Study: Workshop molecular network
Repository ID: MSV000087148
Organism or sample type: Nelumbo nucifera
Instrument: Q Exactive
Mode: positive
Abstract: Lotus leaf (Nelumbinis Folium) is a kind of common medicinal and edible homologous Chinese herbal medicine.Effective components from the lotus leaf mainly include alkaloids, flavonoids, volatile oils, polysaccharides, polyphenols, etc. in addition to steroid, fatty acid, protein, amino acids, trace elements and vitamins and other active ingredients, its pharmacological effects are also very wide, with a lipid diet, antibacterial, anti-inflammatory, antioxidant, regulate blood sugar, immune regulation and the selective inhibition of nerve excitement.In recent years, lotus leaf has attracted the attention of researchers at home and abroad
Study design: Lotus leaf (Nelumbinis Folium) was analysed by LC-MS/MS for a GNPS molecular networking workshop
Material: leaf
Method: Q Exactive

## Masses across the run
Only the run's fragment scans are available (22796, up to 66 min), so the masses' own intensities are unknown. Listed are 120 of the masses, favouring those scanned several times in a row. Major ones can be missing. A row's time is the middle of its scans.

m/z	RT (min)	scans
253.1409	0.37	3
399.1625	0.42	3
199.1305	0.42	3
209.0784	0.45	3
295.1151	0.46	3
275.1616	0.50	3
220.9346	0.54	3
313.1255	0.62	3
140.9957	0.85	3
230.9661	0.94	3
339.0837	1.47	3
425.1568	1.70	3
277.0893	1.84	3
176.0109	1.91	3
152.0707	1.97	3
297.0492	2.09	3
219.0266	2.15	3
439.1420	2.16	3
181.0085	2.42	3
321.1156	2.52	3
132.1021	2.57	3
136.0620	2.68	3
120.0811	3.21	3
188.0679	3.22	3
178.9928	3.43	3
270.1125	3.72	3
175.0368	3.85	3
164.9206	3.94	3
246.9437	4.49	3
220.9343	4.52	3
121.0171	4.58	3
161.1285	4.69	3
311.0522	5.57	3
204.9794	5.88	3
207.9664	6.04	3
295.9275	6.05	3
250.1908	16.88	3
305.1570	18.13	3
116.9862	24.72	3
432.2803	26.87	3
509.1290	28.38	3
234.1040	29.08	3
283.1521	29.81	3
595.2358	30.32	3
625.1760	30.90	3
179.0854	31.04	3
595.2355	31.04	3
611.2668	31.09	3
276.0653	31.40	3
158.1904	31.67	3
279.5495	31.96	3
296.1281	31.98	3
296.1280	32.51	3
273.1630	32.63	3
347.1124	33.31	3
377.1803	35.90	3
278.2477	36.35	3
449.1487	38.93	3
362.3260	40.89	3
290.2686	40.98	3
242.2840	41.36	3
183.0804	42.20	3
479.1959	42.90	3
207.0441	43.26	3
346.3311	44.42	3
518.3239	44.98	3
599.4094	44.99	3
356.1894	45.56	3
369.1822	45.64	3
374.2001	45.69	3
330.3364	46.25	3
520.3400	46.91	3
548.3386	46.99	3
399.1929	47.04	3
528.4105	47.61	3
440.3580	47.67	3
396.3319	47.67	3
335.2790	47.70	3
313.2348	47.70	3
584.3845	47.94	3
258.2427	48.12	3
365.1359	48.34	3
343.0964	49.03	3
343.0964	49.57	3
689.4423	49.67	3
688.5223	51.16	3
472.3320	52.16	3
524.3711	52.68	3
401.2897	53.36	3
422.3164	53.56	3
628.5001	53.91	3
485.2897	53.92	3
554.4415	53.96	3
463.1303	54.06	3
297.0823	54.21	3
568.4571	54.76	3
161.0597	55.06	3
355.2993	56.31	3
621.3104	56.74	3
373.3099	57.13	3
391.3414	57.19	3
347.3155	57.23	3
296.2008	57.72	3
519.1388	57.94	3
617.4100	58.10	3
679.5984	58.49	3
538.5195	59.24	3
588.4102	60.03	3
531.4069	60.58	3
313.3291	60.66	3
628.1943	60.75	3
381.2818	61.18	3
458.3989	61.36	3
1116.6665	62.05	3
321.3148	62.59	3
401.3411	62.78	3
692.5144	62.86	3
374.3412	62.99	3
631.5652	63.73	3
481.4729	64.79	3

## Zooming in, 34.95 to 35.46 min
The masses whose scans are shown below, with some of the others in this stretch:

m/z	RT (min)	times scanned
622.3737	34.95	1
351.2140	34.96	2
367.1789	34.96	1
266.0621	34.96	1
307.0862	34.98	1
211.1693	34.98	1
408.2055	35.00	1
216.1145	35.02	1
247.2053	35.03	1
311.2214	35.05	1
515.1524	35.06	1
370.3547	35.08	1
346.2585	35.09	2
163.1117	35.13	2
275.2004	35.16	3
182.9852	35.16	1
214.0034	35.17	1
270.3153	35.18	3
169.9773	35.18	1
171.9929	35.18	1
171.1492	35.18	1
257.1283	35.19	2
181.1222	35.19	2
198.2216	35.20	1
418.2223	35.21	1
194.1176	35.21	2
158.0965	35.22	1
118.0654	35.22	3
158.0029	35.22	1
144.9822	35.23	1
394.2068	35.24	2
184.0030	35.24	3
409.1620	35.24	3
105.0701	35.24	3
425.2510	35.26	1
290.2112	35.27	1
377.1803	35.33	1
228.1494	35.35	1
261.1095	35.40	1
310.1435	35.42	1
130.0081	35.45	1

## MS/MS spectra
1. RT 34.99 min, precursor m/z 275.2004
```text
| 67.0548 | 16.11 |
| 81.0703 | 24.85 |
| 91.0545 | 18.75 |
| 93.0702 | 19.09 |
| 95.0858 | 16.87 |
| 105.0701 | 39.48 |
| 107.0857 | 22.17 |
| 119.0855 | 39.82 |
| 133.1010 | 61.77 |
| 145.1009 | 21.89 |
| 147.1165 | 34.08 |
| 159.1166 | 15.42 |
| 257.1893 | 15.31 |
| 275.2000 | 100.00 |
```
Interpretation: Composition C18H27O2+; not identified further. Class: Fatty Acyls. May be an in-source fragment.
Fragment ions: 67.0548 C5H7+; 81.0703 C6H9+ (C12H18O2 lost); 91.0545 C7H7+ (C11H20O2 lost); 93.0702 C7H9+ (C11H18O2 lost); 95.0858 C7H11+ (C11H16O2 lost); 105.0701 C8H9+ (C10H18O2 lost); 107.0857 C8H11+ (C10H16O2 lost); 119.0855 C9H11+ (C9H16O2 lost); 133.1010 C10H13+ (C8H14O2 lost); 145.1009 C11H13+ (C7H14O2 lost); 147.1165 C11H15+ (C7H12O2 lost); 159.1166 C12H15+ (C6H12O2 lost); 257.1893 C18H25O+ (H2O lost); 275.2000 precursor

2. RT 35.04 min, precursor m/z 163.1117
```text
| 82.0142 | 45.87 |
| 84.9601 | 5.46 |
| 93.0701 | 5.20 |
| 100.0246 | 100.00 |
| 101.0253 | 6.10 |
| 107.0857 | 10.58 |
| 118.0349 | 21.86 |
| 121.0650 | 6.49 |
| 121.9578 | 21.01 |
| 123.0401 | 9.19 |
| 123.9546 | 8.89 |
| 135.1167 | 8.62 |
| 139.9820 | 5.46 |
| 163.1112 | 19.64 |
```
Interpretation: Best ion formula, uncertain: C11H15O+. May be an in-source fragment. Much of the strong signal is not assigned to this ion.

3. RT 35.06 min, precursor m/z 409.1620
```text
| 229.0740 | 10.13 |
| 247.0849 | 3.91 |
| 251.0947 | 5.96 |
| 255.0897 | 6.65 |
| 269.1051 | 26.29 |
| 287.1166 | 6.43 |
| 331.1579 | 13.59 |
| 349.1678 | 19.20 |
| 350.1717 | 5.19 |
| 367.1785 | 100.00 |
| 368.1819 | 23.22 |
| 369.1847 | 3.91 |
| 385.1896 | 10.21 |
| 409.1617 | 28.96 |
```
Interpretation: Composition C22H26NaO6+; not identified further. Another ion of the same compound would help confirm this. Much of the strong signal is not assigned to this ion.

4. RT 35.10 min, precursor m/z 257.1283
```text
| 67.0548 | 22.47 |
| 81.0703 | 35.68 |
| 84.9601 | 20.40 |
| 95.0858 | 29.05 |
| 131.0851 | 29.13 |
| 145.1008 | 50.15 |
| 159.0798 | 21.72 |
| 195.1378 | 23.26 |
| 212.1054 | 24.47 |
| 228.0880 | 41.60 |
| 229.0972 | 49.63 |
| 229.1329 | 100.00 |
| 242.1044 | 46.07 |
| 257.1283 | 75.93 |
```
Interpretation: Best ion formula, uncertain: C15H17N2O2+.
Fragment ions: 67.0548 C5H7+ (C10H10N2O2 lost); 81.0703 C6H9+ (C9H8N2O2 lost); 95.0858 C7H11+ (C8H6N2O2 lost); 131.0851 C10H11+ (C5H6N2O2 lost); 145.1008 C11H13+ (C4H4N2O2 lost); 159.0798 C11H11O+ (C4H6N2O lost); 229.0972 C13H13N2O2+ (C2H4 lost); 229.1329 C14H17N2O+ (CO lost); 242.1044 C14H14N2O2+•; 257.1283 precursor

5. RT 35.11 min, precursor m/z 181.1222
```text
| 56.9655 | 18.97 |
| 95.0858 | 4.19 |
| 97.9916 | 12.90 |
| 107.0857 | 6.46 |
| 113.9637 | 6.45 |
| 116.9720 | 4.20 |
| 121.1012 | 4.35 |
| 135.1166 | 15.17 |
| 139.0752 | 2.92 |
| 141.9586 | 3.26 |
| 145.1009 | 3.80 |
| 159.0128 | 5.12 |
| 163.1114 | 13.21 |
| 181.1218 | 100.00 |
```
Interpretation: Composition C11H17O2+; not identified further.

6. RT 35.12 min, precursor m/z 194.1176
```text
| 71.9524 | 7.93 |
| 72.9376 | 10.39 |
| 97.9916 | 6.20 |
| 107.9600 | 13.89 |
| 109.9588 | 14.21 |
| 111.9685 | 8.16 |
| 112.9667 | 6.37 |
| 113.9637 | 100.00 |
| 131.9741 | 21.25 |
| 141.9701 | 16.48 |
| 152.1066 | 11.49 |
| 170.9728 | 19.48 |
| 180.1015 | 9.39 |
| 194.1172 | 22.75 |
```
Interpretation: Best ion formula, uncertain: C11H16NO2+. Much of the strong signal is not assigned to this ion.

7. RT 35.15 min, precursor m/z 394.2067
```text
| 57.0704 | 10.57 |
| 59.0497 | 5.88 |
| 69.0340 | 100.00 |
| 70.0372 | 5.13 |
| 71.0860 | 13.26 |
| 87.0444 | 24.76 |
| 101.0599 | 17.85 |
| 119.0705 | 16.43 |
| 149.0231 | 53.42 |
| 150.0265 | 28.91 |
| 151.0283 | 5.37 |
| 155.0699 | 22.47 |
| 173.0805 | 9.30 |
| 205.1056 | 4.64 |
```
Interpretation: Low-mass fragments fit 149.0231 C8H5O3+, 119.0705 C5H11O3+, 101.0599 C5H9O2+, 87.0444 C4H7O2+, 71.0860 C5H11+, 69.0340 C4H5O+, 59.0497 C3H7O+, 57.0704 C4H9+. Commonly read as 149.0231 (phthalate), though other structures fit.

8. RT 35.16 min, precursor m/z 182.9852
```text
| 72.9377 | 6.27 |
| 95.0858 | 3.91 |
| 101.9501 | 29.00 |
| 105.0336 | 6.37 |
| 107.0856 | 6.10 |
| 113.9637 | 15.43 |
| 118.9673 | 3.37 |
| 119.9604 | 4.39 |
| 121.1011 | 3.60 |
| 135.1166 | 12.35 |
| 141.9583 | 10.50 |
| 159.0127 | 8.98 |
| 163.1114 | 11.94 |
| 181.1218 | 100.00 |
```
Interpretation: Not annotated.

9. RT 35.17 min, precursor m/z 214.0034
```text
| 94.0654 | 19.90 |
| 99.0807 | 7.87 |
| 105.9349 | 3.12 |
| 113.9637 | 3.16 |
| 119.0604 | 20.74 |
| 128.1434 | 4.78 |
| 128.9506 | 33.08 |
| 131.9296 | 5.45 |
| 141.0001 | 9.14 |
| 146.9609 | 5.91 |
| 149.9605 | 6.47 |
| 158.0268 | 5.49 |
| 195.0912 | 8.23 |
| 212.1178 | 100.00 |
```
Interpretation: No confident match or formula.

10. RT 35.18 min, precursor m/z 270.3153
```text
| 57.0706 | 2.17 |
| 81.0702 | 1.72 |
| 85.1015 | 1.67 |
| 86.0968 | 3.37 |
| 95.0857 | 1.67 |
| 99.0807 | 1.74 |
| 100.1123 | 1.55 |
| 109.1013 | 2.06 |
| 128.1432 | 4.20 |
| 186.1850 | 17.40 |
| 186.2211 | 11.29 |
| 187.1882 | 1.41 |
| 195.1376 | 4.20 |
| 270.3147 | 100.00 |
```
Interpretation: Best ion formula, uncertain: C18H40N+.

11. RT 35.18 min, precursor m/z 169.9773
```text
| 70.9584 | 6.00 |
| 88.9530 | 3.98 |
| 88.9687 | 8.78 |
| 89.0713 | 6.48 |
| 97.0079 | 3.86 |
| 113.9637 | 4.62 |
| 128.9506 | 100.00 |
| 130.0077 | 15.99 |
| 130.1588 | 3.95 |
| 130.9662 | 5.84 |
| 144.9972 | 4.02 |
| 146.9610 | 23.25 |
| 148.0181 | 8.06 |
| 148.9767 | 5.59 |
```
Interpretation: Likely inorganic or metal-containing ion.

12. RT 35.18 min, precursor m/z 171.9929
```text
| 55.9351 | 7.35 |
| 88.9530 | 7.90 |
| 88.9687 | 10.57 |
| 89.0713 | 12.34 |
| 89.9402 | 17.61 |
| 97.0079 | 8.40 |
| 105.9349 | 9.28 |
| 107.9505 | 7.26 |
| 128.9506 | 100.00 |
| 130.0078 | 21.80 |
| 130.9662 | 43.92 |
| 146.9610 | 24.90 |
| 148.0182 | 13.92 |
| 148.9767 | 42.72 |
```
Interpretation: Probably not a sample metabolite as such: iron adduct ion, FeC4H8N2O2+.

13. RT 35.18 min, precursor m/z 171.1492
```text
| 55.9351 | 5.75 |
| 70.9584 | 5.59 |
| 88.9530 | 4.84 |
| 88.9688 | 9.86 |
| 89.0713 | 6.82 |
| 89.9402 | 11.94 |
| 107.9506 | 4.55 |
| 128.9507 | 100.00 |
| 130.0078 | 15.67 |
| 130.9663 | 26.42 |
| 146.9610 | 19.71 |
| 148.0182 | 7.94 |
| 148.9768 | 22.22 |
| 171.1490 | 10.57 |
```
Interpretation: Best ion formula, uncertain: C9H19N2O+. The call may need more than this one scan. Much of the strong signal is not assigned to this ion.

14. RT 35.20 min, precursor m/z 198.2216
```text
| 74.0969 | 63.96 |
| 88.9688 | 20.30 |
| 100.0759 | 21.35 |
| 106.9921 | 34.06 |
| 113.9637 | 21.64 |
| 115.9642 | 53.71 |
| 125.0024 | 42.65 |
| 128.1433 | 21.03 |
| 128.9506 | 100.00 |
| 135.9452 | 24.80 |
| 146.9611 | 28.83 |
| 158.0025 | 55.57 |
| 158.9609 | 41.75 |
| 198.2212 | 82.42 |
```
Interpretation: Best ion formula, uncertain: C13H28N+. The call may need more than this one scan. Much of the strong signal is not assigned to this ion.

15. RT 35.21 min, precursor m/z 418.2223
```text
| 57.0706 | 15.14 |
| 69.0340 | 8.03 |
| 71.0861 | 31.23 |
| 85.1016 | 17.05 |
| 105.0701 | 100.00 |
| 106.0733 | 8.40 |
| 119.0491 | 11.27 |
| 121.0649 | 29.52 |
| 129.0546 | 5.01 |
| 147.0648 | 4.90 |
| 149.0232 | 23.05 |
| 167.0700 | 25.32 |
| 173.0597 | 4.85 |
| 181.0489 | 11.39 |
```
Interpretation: Best ion formula, uncertain: C23H32NO6+.
Fragment ions: 57.0706 C4H9+; 69.0340 C4H5O+; 71.0861 C5H11+; 85.1016 C6H13+; 105.0701 C8H9+; 119.0491 C8H7O+; 121.0649 C8H9O+; 129.0546 C6H9O3+; 147.0648 C6H11O4+; 149.0232 C8H5O3+; 167.0700 C9H11O3+; 173.0597 C11H9O2+; 181.0489 C9H9O4+

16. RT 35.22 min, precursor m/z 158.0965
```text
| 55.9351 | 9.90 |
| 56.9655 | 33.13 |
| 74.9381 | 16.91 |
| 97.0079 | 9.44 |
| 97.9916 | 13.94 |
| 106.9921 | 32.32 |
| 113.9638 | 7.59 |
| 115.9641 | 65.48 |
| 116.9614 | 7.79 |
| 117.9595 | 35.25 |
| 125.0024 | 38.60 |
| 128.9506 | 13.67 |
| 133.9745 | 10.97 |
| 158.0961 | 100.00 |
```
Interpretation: No confident match or formula.

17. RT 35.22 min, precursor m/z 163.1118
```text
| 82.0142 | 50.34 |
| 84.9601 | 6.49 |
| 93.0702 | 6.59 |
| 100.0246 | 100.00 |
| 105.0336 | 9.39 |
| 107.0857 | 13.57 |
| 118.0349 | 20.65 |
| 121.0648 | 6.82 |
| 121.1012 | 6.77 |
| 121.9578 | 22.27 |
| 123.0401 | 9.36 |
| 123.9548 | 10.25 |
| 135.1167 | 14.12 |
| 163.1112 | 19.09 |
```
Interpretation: Composition C11H15O+; not identified further. May be an in-source fragment. Much of the strong signal is not assigned to this ion.

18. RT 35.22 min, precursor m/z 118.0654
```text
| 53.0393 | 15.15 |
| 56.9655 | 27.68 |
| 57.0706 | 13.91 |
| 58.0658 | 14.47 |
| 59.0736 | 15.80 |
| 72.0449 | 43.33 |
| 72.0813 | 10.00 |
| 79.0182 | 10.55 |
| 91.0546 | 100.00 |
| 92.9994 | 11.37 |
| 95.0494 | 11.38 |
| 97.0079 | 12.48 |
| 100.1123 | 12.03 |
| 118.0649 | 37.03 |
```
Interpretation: Composition C8H8N+; not identified further.

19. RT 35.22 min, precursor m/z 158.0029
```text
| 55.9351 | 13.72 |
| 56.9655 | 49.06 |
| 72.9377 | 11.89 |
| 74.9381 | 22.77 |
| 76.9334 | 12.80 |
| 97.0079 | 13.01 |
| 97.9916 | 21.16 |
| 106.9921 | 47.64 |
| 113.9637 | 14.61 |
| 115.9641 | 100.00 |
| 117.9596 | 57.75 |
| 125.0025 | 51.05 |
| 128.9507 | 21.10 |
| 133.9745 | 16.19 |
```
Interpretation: Likely inorganic or metal-containing ion.

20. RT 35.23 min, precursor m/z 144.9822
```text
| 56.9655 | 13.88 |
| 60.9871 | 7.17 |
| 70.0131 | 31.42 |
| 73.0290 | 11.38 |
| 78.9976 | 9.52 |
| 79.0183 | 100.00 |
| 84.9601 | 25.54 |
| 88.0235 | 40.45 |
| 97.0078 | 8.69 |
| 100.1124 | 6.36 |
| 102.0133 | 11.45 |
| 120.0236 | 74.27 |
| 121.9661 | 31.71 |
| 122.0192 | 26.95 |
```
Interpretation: Mass differences fit C2H4O2 to 84.9601.

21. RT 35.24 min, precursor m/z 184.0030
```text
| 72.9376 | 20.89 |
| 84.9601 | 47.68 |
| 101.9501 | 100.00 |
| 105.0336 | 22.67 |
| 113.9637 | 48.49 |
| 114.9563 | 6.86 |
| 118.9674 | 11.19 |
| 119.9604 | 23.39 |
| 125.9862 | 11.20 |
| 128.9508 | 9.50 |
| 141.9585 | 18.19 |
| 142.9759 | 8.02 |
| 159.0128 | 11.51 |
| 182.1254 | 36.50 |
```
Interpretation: Likely inorganic or metal-containing ion.

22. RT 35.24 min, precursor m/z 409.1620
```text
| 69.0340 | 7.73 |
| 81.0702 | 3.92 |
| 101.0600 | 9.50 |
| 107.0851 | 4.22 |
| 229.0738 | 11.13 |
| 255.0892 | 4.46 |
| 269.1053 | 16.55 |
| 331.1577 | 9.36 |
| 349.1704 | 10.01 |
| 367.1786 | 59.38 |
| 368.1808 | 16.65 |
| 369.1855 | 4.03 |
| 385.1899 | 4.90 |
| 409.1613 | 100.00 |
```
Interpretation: Composition C22H26NaO6+; not identified further. Another ion of the same compound would help confirm this. Much of the strong signal is not assigned to this ion.

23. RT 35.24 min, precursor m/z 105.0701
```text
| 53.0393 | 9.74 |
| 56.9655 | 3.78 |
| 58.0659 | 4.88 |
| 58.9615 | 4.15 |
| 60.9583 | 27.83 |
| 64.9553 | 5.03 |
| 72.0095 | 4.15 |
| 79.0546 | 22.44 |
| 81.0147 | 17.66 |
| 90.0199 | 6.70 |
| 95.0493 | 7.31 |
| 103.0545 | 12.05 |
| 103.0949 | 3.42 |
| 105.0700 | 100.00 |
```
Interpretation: Composition C8H9+; not identified further.

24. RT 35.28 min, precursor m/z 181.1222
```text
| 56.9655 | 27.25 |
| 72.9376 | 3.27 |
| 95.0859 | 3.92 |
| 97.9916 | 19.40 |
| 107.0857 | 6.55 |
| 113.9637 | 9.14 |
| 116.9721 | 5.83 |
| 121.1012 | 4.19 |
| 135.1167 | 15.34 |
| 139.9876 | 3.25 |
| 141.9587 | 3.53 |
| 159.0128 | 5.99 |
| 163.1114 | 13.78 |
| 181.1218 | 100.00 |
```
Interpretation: Composition C11H17O2+; not identified further.

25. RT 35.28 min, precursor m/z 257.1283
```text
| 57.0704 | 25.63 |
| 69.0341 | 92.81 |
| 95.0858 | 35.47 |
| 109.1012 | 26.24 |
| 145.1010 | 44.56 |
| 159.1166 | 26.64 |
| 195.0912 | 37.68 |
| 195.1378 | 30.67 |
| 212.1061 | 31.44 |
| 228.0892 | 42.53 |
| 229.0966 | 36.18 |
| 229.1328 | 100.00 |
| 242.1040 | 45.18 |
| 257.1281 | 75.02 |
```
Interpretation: Best ion formula, uncertain: C15H17N2O2+.
Fragment ions: 57.0704 C4H9+; 69.0341 C4H5O+ (C11H12N2O lost); 95.0858 C7H11+ (C8H6N2O2 lost); 109.1012 C8H13+ (C7H4N2O2 lost); 145.1010 C11H13+ (C4H4N2O2 lost); 159.1166 C12H15+ (C3H2N2O2 lost); 195.0912 C13H11N2+ (C2H6O2 lost); 228.0892 C13H12N2O2+•; 229.0966 C13H13N2O2+ (C2H4 lost); 229.1328 C14H17N2O+ (CO lost); 257.1281 precursor

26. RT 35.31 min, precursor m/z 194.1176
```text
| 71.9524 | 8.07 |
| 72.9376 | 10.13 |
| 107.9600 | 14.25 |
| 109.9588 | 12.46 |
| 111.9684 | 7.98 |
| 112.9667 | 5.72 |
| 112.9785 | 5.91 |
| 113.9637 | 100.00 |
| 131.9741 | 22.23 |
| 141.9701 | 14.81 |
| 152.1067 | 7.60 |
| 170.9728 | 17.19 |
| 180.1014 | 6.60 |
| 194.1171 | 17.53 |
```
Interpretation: Best ion formula, uncertain: C11H16NO2+. Much of the strong signal is not assigned to this ion.

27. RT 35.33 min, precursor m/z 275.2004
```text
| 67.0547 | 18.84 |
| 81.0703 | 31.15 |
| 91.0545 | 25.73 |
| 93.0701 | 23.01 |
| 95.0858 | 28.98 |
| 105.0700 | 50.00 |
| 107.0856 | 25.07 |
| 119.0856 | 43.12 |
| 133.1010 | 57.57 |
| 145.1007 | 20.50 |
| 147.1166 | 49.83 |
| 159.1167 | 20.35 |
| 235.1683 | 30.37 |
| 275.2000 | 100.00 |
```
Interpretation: Composition C18H27O2+; not identified further. Class: Fatty Acyls.
Fragment ions: 67.0547 C5H7+; 81.0703 C6H9+ (C12H18O2 lost); 91.0545 C7H7+ (C11H20O2 lost); 93.0701 C7H9+ (C11H18O2 lost); 95.0858 C7H11+ (C11H16O2 lost); 105.0700 C8H9+ (C10H18O2 lost); 107.0856 C8H11+ (C10H16O2 lost); 119.0856 C9H11+ (C9H16O2 lost); 133.1010 C10H13+ (C8H14O2 lost); 145.1007 C11H13+ (C7H14O2 lost); 147.1166 C11H15+ (C7H12O2 lost); 159.1167 C12H15+ (C6H12O2 lost); 275.2000 precursor

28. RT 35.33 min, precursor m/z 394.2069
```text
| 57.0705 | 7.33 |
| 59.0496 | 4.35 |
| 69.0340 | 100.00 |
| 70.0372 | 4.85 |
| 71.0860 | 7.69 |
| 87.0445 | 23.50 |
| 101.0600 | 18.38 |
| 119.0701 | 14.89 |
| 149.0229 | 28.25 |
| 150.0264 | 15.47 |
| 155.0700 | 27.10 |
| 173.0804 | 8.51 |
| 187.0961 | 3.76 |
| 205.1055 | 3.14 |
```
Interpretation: Composition C17H32NO9+; not identified further. Another ion of the same compound would help confirm this.
Fragment ions: 57.0705 C4H9+; 59.0496 C3H7O+; 69.0340 C4H5O+; 71.0860 C5H11+; 87.0445 C4H7O2+; 101.0600 C5H9O2+; 119.0701 C5H11O3+; 149.0229 C8H5O3+; 155.0700 C8H11O3+; 173.0804 C8H13O4+

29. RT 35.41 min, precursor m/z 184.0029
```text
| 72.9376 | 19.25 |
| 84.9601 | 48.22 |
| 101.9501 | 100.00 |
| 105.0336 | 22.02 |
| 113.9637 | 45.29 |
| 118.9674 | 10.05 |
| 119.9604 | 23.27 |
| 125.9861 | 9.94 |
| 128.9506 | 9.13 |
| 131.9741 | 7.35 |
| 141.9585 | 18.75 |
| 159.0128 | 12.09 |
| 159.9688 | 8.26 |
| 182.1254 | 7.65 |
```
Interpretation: Likely inorganic or metal-containing ion.

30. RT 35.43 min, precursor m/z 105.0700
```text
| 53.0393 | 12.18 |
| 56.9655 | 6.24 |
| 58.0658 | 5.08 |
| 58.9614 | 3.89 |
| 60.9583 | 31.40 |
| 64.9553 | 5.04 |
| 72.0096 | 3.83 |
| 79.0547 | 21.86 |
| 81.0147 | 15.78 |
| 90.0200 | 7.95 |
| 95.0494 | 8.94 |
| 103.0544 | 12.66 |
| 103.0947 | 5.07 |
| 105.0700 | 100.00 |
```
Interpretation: Composition C8H9+; not identified further.

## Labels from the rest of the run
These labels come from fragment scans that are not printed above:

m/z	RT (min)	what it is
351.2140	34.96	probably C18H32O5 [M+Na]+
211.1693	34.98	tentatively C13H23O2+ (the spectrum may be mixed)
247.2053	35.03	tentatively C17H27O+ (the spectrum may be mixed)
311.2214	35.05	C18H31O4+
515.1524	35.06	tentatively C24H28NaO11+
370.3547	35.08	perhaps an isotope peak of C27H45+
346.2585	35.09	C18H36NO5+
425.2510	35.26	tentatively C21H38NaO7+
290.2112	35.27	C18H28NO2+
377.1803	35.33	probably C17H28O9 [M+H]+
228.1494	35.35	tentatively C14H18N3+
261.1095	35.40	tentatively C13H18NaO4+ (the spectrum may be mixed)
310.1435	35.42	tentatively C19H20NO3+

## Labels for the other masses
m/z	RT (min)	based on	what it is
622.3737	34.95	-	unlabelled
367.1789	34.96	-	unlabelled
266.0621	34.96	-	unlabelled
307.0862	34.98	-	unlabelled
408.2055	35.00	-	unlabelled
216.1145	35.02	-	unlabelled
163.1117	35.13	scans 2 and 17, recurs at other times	tentatively C11H15O+ (the spectrum may be mixed) (perhaps background, or a peak's tail)
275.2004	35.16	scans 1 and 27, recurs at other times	C18H27O2+ (perhaps background, or a peak's tail)
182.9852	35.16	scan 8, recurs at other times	unlabelled (perhaps background, or a peak's tail)
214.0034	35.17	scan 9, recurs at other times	unlabelled (perhaps background, or a peak's tail)
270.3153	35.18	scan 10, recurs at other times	tentatively C18H40N+ (perhaps background, or a peak's tail)
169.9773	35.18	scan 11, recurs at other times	probably an inorganic or metal-containing ion (perhaps background, or a peak's tail)
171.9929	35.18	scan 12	probably an iron adduct ion
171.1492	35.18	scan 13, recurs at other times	tentatively C9H19N2O+ (the spectrum may be mixed) (perhaps background, or a peak's tail)
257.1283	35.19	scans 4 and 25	tentatively C15H17N2O2+
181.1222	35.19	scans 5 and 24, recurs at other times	probably C11H17O2+ (perhaps background, or a peak's tail)
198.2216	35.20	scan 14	tentatively C13H28N+ (the spectrum may be mixed)
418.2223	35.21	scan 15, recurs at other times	tentatively C23H32NO6+ (perhaps background, or a peak's tail)
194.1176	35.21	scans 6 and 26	tentatively C11H16NO2+ (the spectrum may be mixed)
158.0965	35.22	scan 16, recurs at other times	unlabelled (perhaps background, or a peak's tail)
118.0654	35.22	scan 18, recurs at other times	probably C8H8N+ (perhaps background, or a peak's tail)
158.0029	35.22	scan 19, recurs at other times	probably an inorganic or metal-containing ion (perhaps background, or a peak's tail)
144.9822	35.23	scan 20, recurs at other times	unlabelled (perhaps background, or a peak's tail)
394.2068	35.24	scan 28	probably C17H32NO9+
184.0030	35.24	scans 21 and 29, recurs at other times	probably an inorganic or metal-containing ion (perhaps background, or a peak's tail)
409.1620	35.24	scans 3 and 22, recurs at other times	probably C22H26NaO6+ (the spectrum may be mixed) (perhaps background, or a peak's tail)
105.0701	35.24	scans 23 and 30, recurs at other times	probably C8H9+ (perhaps background, or a peak's tail)
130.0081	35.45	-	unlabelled